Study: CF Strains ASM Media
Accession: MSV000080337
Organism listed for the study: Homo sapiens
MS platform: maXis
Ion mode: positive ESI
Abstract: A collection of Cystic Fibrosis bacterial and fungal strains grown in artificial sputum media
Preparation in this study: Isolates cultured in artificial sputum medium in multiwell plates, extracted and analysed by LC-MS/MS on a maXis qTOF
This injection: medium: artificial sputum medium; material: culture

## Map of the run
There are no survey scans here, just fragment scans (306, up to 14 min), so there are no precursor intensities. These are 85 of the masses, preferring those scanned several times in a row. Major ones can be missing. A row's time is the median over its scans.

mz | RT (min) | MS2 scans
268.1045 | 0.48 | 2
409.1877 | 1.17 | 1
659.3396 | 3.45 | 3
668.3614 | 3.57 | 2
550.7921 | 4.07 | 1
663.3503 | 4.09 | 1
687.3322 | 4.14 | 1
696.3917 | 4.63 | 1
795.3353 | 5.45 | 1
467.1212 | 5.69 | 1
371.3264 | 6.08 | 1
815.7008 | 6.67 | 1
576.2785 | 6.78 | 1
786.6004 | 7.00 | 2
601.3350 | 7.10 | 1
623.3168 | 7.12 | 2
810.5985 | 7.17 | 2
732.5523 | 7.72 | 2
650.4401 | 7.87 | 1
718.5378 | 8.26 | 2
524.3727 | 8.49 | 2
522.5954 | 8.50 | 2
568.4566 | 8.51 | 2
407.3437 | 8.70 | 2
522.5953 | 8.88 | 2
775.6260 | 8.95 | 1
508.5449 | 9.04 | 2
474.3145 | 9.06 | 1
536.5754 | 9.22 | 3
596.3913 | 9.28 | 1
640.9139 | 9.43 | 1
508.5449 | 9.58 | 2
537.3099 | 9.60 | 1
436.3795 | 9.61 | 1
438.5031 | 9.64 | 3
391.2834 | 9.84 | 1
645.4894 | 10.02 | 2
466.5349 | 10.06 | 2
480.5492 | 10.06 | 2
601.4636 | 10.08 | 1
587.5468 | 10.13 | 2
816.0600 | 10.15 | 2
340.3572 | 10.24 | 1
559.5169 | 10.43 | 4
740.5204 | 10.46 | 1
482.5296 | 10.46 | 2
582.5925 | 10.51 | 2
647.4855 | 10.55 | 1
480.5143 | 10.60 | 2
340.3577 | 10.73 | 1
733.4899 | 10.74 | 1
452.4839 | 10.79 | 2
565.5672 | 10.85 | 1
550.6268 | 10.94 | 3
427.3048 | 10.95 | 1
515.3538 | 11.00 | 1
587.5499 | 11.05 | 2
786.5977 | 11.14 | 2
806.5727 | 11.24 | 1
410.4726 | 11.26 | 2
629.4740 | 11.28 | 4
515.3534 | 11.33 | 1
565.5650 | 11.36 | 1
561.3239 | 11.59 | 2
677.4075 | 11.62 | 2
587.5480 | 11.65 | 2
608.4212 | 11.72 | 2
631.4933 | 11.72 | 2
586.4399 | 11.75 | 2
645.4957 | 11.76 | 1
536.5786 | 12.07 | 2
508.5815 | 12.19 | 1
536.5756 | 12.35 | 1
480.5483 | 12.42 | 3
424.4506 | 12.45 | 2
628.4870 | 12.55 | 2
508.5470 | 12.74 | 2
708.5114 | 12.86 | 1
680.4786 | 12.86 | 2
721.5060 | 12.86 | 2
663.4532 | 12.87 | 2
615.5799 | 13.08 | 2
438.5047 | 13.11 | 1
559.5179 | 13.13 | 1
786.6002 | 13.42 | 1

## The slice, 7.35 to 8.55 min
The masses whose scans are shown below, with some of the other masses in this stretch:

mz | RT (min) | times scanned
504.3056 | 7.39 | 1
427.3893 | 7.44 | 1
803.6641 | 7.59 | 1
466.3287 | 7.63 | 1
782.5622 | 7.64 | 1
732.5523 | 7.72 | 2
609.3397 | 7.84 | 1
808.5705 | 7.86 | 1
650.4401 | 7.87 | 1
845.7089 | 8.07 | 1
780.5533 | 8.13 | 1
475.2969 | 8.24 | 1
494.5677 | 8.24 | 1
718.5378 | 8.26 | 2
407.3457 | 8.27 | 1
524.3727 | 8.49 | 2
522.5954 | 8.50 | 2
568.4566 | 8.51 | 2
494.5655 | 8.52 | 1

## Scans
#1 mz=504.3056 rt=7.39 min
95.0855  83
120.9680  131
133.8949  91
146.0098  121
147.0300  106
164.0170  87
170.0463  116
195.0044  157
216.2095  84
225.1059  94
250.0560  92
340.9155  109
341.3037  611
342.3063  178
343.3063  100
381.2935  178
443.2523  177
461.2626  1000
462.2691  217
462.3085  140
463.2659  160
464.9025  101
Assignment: Probably LPE 18:0, C23H48NO7P, as [M+Na]+.
Peak assignments:
95.0855 C7H11+
120.9680 C2H2O4P+
341.3037 C21H41O3+
443.2523 C21H41NaO6P+
461.2626 C21H43NaO7P+

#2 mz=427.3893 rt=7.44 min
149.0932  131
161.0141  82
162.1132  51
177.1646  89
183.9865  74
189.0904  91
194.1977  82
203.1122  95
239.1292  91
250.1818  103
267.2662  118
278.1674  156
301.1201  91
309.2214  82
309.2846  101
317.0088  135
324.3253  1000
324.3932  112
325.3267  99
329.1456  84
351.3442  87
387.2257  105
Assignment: Likely formula C25H50N2O3 ([M+H]+, ion C25H51N2O3+). A better scan would help confirm this.
Peak assignments:
149.0932 C5H13N2O3+
162.1132 C7H16NO3+
177.1646 C13H21+
267.2662 C18H35O+
324.3253 C21H42NO+
Candidates for C25H50N2O3 [M+H]+, with the chance of each:
carboxymethyl-dimethyl-[3-(octadecanoylamino)propyl]azanium, CCCCCCCCCCCCCCCCCC(=O)NCCC[N+](C)(C)CC(=O)[O-] 0.35
CC(C)CCCCCCCCCCCCCCC(=O)NCCC[N+](C)(C)CC(=O)[O-] 0.04
not listed 0.61

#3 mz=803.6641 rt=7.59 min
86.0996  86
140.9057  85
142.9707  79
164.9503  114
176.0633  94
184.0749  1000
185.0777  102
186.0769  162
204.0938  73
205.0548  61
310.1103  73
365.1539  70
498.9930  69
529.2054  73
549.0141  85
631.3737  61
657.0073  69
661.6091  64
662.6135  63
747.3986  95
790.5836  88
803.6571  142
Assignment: Best ion formula, uncertain: C45H92N2O7P+.

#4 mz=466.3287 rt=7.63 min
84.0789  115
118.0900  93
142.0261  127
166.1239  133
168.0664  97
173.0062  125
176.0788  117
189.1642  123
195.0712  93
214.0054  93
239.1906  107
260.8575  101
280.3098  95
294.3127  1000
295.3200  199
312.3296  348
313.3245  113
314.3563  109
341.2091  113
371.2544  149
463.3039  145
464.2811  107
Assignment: The ion is C23H49NO6P+.

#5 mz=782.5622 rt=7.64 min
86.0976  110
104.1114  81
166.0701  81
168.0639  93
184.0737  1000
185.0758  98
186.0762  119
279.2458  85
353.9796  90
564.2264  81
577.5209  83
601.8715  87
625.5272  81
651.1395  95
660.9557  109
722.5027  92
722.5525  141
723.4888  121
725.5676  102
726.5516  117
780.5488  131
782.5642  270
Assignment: Best ion formula, uncertain: C42H82NNaO8P+. A better scan would help confirm this.
Peak assignments:
86.0976 C5H12N+
166.0701 C5H12NO5+
168.0639 C6H11NNaO3+
723.4888 C39H73NaO8P+
782.5642 precursor

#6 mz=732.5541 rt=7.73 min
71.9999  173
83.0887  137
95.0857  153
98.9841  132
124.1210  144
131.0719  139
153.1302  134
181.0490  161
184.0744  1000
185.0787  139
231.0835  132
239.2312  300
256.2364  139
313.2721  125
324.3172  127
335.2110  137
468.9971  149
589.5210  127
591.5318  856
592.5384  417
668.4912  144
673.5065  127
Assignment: The ion is C40H79NO8P+. Likely class: Glycerophospholipids.
Peak assignments:
95.0857 C7H11+
98.9841 H4O4P+
181.0490 C9H9O4+
313.2721 C19H37O3+
589.5210 C38H69O4+
591.5318 C38H71O4+
592.5384 C34H75NO4P+

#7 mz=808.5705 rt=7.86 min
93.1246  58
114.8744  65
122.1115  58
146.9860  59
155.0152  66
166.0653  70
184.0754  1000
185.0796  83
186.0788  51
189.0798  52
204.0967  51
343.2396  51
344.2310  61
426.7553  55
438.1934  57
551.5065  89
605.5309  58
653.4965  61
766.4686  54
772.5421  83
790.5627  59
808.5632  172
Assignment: Likely formula C42H82NO11P ([M+H]+, ion C42H83NO11P+). Likely class: Glycerophospholipids.
Peak assignments:
166.0653 C12H8N+
184.0754 C12H10NO+
551.5065 C35H67O4+
653.4965 C38H69O8+
790.5627 C42H81NO10P+
808.5632 precursor
Candidates, with the chance of each:
CCCCCCCCCCCCCCCC(=O)OCC(COP(=O)([O-])OCC[N+](C)(C)C)OC(=O)CCCCCCCC1OOC(CCCCCCCC)O1 as [M+H]+ 0.45
CCCCCCCCCCCCCCCC(=O)OCC(COP(=O)(O)OCC[N+](C)(C)C)OC(=O)CCCCCCCC1OOOC1CCCCCCCC as [M]+ 0.05
not listed 0.50

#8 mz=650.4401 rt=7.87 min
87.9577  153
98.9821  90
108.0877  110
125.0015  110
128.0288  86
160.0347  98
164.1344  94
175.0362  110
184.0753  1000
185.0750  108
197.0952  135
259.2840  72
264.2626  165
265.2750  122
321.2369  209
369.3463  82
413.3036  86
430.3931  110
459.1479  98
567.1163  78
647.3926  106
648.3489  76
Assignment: Likely formula C33H64NO9P ([M+H]+, ion C33H65NO9P+). Likely class: Glycerophospholipids.
Peak assignments:
175.0362 C3H12O6P+
184.0753 C12H10NO+
413.3036 C20H46O6P+

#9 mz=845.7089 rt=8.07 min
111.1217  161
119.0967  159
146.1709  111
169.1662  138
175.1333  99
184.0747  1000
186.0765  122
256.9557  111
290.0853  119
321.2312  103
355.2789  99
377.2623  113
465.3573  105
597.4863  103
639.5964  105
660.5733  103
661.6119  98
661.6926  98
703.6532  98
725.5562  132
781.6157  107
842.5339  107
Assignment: Tentatively the lipid PC O-40:2 (C48H94NO7P, [M+NH4]+). A better scan would help confirm this.
Peak assignments:
175.1333 C9H19O3+
661.6926 C44H89N2O+

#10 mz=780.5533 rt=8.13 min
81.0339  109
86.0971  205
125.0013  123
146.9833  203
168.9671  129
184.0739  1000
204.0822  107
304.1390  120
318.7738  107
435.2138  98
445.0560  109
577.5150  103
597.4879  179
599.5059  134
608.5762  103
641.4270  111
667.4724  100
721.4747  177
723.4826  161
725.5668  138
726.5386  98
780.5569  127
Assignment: Probably PC 36:5, C44H78NO8P, as [M+H]+.
Peak assignments:
81.0339 C5H5O+
86.0971 C5H12N+
146.9833 C4H4O4P+
184.0739 C5H15NO4P+
204.0822 C15H10N+
435.2138 C20H36O8P+
599.5059 C39H67O4+
608.5762 C42H74NO+
667.4724 C38H68O7P+
721.4747 C41H70O8P+
726.5386 C41H77NO7P+
780.5569 precursor

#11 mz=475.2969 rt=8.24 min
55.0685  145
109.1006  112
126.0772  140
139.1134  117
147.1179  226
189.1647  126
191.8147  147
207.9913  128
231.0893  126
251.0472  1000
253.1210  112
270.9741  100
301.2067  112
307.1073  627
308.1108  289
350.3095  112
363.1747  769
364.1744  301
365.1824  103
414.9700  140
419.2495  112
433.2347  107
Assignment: Best ion formula, uncertain: C28H44O4P+. Likely class: Organic phosphoric acids and derivatives.
Peak assignments:
109.1006 C8H13+
147.1179 C11H15+
189.1647 C14H21+
307.1073 C16H20O4P+
363.1747 C20H28O4P+
Candidates for C28H43O4P [M+H]+, with the chance of each:
CC(C)(C)CC(C)(C)c1ccc(OP(=O)(O)Oc2ccc(C(C)(C)CC(C)(C)C)cc2)cc1 0.20
bis(4-tert-butylphenyl) 2-ethylhexyl phosphate, CCCCC(CC)COP(=O)(Oc1ccc(C(C)(C)C)cc1)Oc1ccc(C(C)(C)C)cc1 0.20
not listed 0.60

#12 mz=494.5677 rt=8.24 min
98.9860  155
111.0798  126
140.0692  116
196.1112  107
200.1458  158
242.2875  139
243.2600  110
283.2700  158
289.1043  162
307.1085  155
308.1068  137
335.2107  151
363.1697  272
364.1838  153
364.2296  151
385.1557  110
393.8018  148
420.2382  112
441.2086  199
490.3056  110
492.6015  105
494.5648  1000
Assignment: Best ion formula, uncertain: C34H72N+. A better scan would help confirm this. Some main peaks are unassigned, so the spectrum may be mixed.

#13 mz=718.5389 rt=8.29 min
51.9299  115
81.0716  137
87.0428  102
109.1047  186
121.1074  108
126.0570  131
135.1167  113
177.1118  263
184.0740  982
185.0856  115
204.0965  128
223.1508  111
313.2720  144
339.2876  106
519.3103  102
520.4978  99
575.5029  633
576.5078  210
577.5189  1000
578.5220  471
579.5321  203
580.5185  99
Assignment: The ion is C39H77NO8P+. Likely class: Glycerophospholipids.
Peak assignments:
87.0428 C4H7O2+
135.1167 C10H15+
184.0740 C5H15NO4P+
313.2720 C19H37O3+
339.2876 C21H39O3+
519.3103 C26H48O8P+
575.5029 C37H67O4+
577.5189 C37H69O4+
579.5321 C37H71O4+

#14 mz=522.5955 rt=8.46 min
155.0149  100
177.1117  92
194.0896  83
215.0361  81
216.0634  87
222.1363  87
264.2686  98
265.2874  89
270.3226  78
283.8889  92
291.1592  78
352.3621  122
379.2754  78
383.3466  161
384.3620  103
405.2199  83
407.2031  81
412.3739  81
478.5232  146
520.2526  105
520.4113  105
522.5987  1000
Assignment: Best ion formula, uncertain: C36H76N+. A better scan would help confirm this.

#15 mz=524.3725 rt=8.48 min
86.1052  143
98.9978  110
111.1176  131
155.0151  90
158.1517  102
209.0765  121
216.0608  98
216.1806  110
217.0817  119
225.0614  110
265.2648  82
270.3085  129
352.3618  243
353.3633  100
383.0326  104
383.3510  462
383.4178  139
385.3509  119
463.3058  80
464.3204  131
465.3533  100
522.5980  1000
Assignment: [M+H]+ of LPE 21:0, C26H54NO7P (rule-based lipid annotation).
Peak assignments:
111.1176 C8H15+
217.0817 C6H18O6P+
383.3510 C24H47O3+

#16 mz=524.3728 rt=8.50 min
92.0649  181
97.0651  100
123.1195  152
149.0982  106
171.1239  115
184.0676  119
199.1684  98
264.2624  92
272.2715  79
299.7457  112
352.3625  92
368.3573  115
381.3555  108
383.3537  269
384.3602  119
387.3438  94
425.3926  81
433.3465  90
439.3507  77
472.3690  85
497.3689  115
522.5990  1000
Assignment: Best ion formula, uncertain: C26H55NO7P+. A better scan would help confirm this. Some main peaks are unassigned, so the spectrum may be mixed.

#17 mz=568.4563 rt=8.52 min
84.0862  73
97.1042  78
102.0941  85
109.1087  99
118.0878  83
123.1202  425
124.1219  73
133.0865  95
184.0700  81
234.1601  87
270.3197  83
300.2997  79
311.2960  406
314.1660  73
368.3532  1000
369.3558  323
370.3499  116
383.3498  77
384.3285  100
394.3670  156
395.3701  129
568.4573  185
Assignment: Best ion formula, uncertain: C33H62NO6+.
Peak assignments:
311.2960 C20H39O2+
368.3532 C23H46NO2+
383.3498 C24H47O3+
394.3670 C25H48NO2+
568.4573 precursor

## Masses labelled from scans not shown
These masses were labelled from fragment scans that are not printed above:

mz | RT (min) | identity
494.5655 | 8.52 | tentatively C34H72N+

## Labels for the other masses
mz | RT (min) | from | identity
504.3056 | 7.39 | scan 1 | likely LPE 18:0, C23H48NO7P [M+Na]+
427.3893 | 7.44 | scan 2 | probably C25H50N2O3 [M+H]+
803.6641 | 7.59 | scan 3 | tentatively C45H92N2O7P+
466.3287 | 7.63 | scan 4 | probably C23H49NO6P+
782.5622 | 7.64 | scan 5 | tentatively C42H82NNaO8P+
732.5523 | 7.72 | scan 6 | C40H79NO8P+
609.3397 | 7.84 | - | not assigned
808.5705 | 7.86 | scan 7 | probably C42H82NO11P [M+H]+
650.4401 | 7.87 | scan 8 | probably C33H64NO9P [M+H]+
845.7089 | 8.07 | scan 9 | tentatively PC O-40:2, C48H94NO7P [M+NH4]+
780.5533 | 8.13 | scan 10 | likely PC 36:5, C44H78NO8P [M+H]+
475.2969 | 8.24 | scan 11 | tentatively C28H44O4P+
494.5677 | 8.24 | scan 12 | tentatively C34H72N+ (the spectrum may be mixed)
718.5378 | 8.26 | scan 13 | C39H77NO8P+
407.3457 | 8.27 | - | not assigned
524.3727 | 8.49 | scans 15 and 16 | LPE 21:0, C26H54NO7P [M+H]+
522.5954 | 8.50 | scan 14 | tentatively C36H76N+
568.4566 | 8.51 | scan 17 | tentatively C33H62NO6+